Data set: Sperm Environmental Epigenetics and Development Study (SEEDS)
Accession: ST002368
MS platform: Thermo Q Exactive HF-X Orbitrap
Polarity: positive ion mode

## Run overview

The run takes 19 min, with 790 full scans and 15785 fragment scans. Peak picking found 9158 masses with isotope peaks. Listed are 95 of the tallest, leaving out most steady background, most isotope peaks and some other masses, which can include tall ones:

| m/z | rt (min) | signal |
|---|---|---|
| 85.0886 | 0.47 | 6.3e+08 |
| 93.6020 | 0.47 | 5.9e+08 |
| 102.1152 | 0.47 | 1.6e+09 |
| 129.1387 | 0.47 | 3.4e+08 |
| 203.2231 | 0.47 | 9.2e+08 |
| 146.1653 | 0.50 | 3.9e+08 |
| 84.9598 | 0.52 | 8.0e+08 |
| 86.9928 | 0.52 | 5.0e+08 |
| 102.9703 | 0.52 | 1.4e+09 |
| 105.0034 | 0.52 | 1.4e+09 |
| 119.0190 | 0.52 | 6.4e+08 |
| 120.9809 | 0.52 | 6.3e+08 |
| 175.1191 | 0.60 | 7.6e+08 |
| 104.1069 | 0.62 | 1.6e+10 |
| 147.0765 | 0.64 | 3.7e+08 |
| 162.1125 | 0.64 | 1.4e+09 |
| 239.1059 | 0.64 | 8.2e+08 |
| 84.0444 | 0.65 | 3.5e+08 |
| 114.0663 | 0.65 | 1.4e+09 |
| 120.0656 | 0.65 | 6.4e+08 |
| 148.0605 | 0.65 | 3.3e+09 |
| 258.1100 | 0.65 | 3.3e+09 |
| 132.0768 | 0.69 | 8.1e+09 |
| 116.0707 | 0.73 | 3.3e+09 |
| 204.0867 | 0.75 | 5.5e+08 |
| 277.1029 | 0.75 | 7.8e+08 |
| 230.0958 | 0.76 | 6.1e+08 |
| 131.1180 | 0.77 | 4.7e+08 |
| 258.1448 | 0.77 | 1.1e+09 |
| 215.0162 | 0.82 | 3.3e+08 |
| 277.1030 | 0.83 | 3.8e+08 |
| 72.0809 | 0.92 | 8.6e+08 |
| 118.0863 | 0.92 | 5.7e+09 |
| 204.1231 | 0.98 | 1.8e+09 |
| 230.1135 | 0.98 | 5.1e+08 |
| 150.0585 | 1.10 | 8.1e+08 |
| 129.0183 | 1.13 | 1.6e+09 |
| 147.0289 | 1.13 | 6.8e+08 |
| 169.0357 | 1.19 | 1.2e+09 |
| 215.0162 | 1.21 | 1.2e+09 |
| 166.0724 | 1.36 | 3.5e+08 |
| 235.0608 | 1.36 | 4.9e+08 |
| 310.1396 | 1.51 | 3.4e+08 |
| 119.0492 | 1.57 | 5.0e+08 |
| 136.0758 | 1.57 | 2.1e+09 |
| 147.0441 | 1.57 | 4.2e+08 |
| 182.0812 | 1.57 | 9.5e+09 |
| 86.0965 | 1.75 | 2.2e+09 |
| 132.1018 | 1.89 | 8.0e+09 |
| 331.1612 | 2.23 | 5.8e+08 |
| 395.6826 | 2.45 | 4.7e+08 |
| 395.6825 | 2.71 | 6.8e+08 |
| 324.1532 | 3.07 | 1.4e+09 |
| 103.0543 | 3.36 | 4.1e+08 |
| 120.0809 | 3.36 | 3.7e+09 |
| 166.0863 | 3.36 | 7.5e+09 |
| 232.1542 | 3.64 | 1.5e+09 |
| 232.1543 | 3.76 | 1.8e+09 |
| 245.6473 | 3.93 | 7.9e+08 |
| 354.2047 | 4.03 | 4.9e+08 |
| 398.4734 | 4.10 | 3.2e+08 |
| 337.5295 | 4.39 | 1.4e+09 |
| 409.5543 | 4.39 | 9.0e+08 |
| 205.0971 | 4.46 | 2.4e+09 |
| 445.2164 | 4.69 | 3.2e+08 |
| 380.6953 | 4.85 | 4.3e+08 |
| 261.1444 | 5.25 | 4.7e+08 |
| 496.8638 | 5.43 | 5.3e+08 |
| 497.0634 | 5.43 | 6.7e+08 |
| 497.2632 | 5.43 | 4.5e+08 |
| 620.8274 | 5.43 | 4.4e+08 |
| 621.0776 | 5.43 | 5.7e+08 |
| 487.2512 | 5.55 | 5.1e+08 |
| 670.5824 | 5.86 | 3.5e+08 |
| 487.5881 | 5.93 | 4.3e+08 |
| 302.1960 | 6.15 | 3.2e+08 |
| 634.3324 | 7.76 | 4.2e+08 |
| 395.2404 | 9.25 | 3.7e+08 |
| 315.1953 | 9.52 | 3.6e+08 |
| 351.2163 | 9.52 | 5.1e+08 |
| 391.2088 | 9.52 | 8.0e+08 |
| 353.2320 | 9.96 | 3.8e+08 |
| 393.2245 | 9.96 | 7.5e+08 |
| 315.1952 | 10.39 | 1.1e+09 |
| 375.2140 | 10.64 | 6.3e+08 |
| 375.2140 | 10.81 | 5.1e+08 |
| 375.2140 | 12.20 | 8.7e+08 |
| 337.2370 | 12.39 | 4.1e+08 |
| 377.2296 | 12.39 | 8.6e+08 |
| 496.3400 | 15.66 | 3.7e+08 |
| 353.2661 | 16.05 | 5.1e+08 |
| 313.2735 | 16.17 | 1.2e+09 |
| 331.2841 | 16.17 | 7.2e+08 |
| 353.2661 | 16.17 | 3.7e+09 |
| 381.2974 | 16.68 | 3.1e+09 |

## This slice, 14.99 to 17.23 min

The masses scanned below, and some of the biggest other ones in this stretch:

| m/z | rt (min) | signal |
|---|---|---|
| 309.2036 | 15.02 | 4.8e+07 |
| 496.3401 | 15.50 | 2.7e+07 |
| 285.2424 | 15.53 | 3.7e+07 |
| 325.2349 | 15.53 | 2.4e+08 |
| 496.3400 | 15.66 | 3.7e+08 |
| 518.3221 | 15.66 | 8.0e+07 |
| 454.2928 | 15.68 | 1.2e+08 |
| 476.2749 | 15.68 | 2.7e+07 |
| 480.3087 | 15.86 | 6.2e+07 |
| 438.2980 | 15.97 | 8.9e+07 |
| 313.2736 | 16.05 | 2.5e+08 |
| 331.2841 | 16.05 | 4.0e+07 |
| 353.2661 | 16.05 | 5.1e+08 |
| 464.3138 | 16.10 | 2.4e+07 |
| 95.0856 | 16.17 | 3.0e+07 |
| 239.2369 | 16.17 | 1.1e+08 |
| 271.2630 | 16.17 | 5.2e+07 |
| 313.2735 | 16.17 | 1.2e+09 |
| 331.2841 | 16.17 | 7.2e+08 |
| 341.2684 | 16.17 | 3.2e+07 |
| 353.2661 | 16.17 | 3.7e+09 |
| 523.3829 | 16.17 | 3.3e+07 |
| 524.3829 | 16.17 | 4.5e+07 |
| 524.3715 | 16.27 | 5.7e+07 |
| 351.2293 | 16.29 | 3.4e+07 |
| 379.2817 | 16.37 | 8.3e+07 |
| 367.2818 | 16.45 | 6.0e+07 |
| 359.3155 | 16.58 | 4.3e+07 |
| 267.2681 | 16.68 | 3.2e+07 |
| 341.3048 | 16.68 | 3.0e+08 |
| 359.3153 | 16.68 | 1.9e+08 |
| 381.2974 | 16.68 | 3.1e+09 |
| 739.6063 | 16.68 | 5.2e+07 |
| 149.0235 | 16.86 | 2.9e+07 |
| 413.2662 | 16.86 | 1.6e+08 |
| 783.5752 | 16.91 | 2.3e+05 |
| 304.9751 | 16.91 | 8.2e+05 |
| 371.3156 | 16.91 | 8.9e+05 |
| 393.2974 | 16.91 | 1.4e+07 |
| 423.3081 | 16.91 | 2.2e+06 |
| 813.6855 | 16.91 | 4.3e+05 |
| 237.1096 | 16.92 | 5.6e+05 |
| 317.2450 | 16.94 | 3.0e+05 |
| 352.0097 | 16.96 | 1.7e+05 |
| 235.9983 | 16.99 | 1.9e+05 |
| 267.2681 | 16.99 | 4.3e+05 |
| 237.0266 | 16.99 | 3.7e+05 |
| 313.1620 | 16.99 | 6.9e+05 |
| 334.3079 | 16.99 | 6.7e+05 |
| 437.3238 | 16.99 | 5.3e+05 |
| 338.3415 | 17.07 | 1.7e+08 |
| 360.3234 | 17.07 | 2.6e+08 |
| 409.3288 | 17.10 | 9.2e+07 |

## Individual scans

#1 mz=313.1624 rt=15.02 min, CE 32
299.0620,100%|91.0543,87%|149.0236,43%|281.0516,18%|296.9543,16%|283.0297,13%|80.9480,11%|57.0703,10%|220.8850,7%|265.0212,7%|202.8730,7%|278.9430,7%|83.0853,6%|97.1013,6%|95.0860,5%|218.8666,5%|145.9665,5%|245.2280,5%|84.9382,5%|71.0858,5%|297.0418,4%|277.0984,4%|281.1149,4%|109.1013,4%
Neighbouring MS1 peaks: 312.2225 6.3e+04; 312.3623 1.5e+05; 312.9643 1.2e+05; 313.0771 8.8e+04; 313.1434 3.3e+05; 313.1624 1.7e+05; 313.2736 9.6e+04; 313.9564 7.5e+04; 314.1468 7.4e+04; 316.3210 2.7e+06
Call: By mass alone: 97.1013 C7H13+, 95.0860 C7H11+, 91.0543 C7H7+, 83.0853 C6H11+, 57.0703 C4H9+. Often a marker: 91.0543 (benzyl or tropylium); isomers are possible. The spectrum may be mixed.

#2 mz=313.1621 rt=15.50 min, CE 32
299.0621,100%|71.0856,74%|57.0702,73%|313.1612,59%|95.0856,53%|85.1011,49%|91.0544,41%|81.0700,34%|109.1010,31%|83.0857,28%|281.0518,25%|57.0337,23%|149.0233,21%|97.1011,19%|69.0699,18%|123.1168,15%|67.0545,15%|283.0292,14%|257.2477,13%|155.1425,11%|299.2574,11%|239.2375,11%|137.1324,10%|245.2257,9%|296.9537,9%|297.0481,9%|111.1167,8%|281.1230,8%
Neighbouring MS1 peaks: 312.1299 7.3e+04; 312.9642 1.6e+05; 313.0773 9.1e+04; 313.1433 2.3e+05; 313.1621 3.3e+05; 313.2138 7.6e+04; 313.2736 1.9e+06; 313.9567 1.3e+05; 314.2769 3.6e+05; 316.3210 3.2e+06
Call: By mass alone: 137.1324 C10H17+, 123.1168 C9H15+, 111.1167 C8H15+, 109.1010 C8H13+, 97.1011 C7H13+, 95.0856 C7H11+, 91.0544 C7H7+, 85.1011 C6H13+, 83.0857 C6H11+, 81.0700 C6H9+, 71.0856 C5H11+, 69.0699 C5H9+, 67.0545 C5H7+, 57.0702 C4H9+, 57.0337 C3H5O+. Often a marker: 91.0544 (benzyl or tropylium); isomers are possible. The spectrum may be mixed.

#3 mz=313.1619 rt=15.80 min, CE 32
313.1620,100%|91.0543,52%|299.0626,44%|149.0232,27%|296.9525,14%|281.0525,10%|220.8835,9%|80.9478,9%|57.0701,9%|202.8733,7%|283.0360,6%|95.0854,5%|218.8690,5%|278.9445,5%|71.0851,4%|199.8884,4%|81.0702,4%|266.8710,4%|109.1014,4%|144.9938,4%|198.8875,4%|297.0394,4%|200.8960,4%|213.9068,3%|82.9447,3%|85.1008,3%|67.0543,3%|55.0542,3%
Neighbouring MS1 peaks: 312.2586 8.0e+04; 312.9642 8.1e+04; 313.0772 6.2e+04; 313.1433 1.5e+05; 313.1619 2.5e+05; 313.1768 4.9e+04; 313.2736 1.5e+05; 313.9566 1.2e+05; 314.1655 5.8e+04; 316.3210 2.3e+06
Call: By mass alone: 109.1014 C8H13+, 95.0854 C7H11+, 91.0543 C7H7+, 85.1008 C6H13+, 81.0702 C6H9+, 71.0851 C5H11+, 67.0543 C5H7+, 57.0701 C4H9+, 55.0542 C4H7+. Often a marker: 91.0543 (benzyl or tropylium); isomers are possible. The spectrum may be mixed.

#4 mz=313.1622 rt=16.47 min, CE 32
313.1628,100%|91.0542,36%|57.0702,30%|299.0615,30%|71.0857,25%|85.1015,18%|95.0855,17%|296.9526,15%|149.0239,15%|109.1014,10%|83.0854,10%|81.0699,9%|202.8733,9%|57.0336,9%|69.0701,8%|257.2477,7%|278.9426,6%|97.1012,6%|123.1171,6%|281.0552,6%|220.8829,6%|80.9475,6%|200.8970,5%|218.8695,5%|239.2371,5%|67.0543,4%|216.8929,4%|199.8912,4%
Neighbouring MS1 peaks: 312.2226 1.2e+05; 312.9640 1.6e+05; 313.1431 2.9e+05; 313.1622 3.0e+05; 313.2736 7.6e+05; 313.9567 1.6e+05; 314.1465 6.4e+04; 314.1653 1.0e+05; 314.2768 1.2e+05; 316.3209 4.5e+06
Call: Best ion formula, uncertain: C14H26NaO6+. This spectrum alone may not be enough to confirm it. Confidence 0.74. The spectrum may be mixed.
Peaks: m/z 57.0336 C3H5O+; m/z 57.0702 C4H9+; m/z 67.0543 C5H7+; m/z 69.0701 C5H9+; m/z 71.0857 C5H11+; m/z 81.0699 C6H9+; m/z 83.0854 C6H11+; m/z 85.1015 C6H13+; m/z 91.0542 C7H7+; m/z 95.0855 C7H11+; m/z 97.1012 C7H13+; m/z 109.1014 C8H13+; m/z 123.1171 C9H15+; m/z 313.1628 C14H26NaO6+ (precursor)

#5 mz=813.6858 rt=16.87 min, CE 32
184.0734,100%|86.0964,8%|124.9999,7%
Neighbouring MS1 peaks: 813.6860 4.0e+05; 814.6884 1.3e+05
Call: [M+H]+ of SM 42:2;O2, C47H93N2O6P (rule-based lipid annotation).
Peaks: m/z 86.0964 C5H12N+; m/z 124.9999 C2H6O4P+; m/z 184.0734 C5H15NO4P+

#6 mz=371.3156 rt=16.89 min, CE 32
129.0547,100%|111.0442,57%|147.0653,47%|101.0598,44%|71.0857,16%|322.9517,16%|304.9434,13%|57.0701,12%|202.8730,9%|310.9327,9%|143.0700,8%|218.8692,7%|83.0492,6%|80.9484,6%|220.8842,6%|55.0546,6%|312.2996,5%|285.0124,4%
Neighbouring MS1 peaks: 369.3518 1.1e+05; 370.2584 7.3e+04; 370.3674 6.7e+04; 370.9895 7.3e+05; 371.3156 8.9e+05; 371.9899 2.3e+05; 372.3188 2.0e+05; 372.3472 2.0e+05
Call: Level 3: C22H42O4 | [M+H]+ | Di(2-ethylhexyl) adipate or isomer | CCCCC(CC)COC(=O)CCCCC(=O)OCC(CC)CCCC.
Peaks: m/z 55.0546 C4H7+; m/z 57.0701 C4H9+; m/z 71.0857 C5H11+; m/z 83.0492 C5H7O+; m/z 101.0598 C5H9O2+; m/z 111.0442 C6H7O2+; m/z 129.0547 C6H9O3+; m/z 147.0653 C6H11O4+

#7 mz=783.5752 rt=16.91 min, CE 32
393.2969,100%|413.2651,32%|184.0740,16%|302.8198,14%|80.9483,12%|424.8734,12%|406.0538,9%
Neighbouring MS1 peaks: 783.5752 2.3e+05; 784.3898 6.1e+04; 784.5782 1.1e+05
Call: C46H80NaO8+; most likely C46H80O8 as [M+Na]+. No structure assigned. Confidence 0.80.
Peaks: m/z 393.2969 C22H42NaO4+; m/z 413.2651 C24H38NaO4+

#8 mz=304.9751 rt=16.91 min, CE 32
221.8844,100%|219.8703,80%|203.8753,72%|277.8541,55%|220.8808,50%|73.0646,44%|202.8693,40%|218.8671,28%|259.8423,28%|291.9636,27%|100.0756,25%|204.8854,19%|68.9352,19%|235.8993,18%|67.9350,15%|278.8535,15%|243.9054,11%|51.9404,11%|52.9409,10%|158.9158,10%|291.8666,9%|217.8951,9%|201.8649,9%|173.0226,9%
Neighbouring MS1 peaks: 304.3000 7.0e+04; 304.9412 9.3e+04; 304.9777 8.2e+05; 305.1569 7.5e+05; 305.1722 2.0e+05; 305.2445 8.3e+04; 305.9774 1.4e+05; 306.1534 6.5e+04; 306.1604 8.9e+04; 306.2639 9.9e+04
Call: Likely inorganic or metal-containing ion. Confidence 0.80. The spectrum may be mixed.

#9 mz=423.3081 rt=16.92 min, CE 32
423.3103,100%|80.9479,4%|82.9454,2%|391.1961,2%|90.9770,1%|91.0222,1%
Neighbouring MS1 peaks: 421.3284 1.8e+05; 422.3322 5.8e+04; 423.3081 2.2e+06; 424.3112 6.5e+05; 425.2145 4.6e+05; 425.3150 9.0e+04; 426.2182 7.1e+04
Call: Best ion formula, uncertain: C23H44NaO5+. This ion alone may not settle the call.

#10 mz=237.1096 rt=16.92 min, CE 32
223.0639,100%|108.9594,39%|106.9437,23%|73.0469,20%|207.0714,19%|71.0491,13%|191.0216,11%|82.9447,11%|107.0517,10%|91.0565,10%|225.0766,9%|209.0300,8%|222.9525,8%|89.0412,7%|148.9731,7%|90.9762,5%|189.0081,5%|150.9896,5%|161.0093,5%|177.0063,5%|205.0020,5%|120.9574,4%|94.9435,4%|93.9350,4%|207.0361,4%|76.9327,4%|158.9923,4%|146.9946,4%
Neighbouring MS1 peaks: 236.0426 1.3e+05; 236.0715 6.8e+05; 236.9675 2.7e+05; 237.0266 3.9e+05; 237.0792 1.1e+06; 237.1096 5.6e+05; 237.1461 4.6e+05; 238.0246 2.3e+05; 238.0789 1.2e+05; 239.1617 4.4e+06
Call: Likely siloxane background ion. Confidence 0.95. The spectrum may be mixed.

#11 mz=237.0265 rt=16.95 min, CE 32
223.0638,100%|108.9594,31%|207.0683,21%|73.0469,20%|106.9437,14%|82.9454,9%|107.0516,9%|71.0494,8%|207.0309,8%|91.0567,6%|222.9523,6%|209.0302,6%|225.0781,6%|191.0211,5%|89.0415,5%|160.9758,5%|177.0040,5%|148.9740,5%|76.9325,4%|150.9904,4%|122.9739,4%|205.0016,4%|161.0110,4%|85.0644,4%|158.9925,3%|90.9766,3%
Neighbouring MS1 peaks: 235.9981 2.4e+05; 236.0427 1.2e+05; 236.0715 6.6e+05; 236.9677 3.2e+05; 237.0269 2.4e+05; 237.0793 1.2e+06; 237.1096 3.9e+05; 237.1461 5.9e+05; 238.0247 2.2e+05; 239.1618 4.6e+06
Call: Likely siloxane background ion. Confidence 0.95. The spectrum may be mixed.

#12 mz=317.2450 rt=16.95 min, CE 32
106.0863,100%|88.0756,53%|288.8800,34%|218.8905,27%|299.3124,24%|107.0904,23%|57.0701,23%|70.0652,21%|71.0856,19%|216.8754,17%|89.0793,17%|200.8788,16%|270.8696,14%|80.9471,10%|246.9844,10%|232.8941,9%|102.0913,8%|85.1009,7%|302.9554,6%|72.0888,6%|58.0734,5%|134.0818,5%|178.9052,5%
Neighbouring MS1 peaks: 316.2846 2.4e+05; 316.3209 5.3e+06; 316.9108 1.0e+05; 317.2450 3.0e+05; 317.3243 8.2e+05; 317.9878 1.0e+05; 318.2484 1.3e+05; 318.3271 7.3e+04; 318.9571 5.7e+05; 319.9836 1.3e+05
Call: By mass alone: 134.0818 C5H12NO3+, 106.0863 C4H12NO2+, 102.0913 C5H12NO+, 88.0756 C4H10NO+, 85.1009 C6H13+, 71.0856 C5H11+, 70.0652 C4H8N+, 57.0701 C4H9+. Often a marker: 70.0652 (proline immonium); isomers are possible. The spectrum may be mixed.

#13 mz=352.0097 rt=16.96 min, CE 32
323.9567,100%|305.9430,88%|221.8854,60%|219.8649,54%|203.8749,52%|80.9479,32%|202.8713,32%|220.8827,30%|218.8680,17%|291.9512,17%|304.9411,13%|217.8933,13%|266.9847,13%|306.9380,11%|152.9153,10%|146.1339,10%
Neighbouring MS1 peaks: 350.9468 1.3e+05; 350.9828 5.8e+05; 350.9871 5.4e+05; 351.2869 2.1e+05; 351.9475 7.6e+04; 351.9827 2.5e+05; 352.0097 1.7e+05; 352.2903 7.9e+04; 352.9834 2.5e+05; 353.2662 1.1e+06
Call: Likely inorganic or metal-containing ion. Confidence 0.80. The spectrum may be mixed.

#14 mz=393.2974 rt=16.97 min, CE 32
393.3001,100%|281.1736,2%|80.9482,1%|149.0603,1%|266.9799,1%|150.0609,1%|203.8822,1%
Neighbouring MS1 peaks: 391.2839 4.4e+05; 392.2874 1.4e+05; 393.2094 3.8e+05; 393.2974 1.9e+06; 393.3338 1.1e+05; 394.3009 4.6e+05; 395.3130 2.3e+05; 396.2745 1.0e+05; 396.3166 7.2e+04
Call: Appears at about the same time as scan 6, and the two masses fit one molecule, C22H42O4, as [M+H]+ there and [M+Na]+ here. The ion is then C22H42NaO4+.

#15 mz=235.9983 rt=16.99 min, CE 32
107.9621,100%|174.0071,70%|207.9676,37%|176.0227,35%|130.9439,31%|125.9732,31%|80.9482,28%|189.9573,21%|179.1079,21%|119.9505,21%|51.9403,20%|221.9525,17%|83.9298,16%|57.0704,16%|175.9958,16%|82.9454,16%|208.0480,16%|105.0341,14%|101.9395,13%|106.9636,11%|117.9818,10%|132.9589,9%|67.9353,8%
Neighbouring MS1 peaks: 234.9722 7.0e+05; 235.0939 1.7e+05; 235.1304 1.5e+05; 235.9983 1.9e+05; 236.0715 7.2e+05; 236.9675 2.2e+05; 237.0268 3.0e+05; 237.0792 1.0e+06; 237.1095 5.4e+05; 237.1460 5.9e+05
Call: Likely inorganic or metal-containing ion. Confidence 0.80. The spectrum may be mixed.

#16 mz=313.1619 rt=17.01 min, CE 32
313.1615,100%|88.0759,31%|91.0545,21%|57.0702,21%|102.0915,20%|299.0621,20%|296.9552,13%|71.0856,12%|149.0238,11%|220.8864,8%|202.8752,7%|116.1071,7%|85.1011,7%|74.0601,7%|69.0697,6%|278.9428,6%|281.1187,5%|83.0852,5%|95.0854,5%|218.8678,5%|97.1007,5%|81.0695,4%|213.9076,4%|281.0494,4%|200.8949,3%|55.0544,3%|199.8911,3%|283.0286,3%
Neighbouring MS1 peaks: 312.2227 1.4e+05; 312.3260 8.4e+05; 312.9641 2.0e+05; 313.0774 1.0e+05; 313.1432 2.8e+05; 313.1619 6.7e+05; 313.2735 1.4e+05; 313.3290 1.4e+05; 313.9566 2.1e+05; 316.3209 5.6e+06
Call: By mass alone: 116.1071 C6H14NO+, 102.0915 C5H12NO+, 97.1007 C7H13+, 95.0854 C7H11+, 91.0545 C7H7+, 88.0759 C4H10NO+, 85.1011 C6H13+, 83.0852 C6H11+, 81.0695 C6H9+, 74.0601 C3H8NO+, 71.0856 C5H11+, 69.0697 C5H9+, 57.0702 C4H9+, 55.0544 C4H7+. Often a marker: 91.0545 (benzyl or tropylium); isomers are possible. The spectrum may be mixed.

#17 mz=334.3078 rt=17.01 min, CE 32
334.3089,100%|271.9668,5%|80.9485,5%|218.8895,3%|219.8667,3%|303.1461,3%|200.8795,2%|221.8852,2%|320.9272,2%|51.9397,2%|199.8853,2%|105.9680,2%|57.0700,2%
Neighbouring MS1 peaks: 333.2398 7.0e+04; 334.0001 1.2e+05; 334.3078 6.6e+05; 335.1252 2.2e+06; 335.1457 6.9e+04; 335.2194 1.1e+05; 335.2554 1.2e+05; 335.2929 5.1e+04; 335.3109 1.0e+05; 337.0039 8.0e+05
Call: Ion formula C20H41NNaO+; adduct and structure open. This ion alone may not settle the call.

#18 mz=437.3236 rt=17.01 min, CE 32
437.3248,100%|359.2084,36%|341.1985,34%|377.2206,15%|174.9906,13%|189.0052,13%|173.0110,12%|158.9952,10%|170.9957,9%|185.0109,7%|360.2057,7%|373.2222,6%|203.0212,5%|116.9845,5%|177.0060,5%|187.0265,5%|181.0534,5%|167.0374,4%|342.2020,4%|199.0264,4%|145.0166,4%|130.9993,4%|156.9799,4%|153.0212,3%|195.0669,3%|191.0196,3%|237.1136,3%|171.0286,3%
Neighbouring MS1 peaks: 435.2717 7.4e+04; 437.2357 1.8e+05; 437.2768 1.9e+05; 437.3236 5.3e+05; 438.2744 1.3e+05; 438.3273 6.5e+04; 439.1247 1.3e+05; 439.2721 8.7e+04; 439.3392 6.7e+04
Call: Best ion formula, uncertain: C24H46NaO5+. This ion alone may not settle the call.

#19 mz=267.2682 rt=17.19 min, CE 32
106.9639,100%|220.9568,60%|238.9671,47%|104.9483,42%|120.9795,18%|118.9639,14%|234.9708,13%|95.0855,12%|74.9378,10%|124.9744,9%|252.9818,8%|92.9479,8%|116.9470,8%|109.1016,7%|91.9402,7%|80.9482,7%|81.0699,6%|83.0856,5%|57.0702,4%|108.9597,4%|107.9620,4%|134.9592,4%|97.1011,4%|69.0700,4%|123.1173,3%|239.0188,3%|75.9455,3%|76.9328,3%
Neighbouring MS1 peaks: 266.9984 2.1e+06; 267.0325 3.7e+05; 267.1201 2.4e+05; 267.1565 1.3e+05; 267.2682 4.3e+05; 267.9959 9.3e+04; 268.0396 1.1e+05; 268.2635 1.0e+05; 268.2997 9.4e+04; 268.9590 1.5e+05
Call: Best ion formula, uncertain: C18H35O+. Some main peaks are unassigned, so the spectrum may be mixed. The spectrum may be mixed.

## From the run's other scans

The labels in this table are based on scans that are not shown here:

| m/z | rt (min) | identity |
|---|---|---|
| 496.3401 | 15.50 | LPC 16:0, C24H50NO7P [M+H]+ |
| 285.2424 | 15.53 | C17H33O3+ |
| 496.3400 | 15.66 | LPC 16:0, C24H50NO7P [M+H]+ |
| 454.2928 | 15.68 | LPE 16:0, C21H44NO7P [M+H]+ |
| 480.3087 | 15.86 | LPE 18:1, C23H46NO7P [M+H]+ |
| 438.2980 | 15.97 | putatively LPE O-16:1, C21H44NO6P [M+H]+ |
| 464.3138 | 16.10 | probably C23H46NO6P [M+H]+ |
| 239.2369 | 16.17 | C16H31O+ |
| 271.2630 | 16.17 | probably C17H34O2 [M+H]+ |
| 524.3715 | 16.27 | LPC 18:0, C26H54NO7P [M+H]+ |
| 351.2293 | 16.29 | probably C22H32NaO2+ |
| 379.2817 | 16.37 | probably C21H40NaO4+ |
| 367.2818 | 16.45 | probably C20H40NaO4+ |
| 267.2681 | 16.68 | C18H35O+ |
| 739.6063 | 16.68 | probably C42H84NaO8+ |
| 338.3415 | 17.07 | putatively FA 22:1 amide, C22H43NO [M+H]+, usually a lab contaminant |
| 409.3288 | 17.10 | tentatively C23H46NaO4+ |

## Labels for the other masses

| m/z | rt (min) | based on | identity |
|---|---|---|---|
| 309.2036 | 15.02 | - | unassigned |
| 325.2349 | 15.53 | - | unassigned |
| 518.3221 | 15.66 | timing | probably [M+Na]+ of the molecule that gives 496.3400 (LPC 16:0) |
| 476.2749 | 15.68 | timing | probably [M+Na]+ of the molecule that gives 454.2928 (LPE 16:0) |
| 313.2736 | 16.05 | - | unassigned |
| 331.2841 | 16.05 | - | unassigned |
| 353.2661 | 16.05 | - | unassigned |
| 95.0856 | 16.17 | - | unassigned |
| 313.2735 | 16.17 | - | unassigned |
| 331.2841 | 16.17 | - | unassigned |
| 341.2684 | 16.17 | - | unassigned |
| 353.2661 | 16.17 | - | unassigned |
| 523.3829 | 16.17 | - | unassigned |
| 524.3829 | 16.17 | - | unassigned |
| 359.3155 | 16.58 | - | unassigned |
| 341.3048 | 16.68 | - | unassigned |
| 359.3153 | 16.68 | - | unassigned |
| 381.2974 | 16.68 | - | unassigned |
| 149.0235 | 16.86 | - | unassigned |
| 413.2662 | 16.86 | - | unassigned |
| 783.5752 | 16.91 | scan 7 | probably C46H80O8 [M+Na]+ |
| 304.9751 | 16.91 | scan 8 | probably an inorganic or metal-containing ion |
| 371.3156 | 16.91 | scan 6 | tentatively Di(2-ethylhexyl) adipate or an isomer, C22H42O4 [M+H]+, usually a lab contaminant |
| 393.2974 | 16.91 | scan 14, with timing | probably [M+Na]+ of the molecule that gives 371.3156 (tentatively Di(2-ethylhexyl) adipate or an isomer), usually a lab contaminant |
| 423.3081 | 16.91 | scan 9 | tentatively C23H44NaO5+ |
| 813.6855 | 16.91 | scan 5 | SM 42:2;O2, C47H93N2O6P [M+H]+ |
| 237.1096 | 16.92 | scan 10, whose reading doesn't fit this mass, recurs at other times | unassigned (perhaps background, or a peak's tail) |
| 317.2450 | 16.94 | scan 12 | unassigned |
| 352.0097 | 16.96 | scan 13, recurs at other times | probably an inorganic or metal-containing ion (perhaps background, or a peak's tail) |
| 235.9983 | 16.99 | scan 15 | probably an inorganic or metal-containing ion |
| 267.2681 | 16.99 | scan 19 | tentatively C18H35O+ (the spectrum may be mixed) |
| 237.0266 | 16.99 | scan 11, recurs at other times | probably a siloxane background ion (perhaps background, or a peak's tail) |
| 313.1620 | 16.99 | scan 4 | tentatively C14H26NaO6+ (the spectrum may be mixed) |
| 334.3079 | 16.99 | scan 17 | probably C20H41NNaO+ |
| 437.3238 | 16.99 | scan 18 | tentatively C24H46NaO5+ |
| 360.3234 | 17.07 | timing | probably [M+Na]+ of the molecule that gives 338.3415 (putatively FA 22:1 amide), usually a lab contaminant |

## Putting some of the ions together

- At 15.66 min, 2 masses probably come from one molecule, LPC 16:0 (C24H50NO7P): 496.3400 [M+H]+ and 518.3221 [M+Na]+.
- At 15.68 min, 2 masses probably come from one molecule, LPE 16:0 (C21H44NO7P): 454.2928 [M+H]+ and 476.2749 [M+Na]+.
- At 16.91 min, 2 masses probably come from one molecule, tentatively Di(2-ethylhexyl) adipate or an isomer (C22H42O4), usually a lab contaminant: 371.3156 [M+H]+ and 393.2974 [M+Na]+.
- At 17.07 min, 2 masses probably come from one molecule, putatively FA 22:1 amide (C22H43NO), usually a lab contaminant: 338.3415 [M+H]+ and 360.3234 [M+Na]+.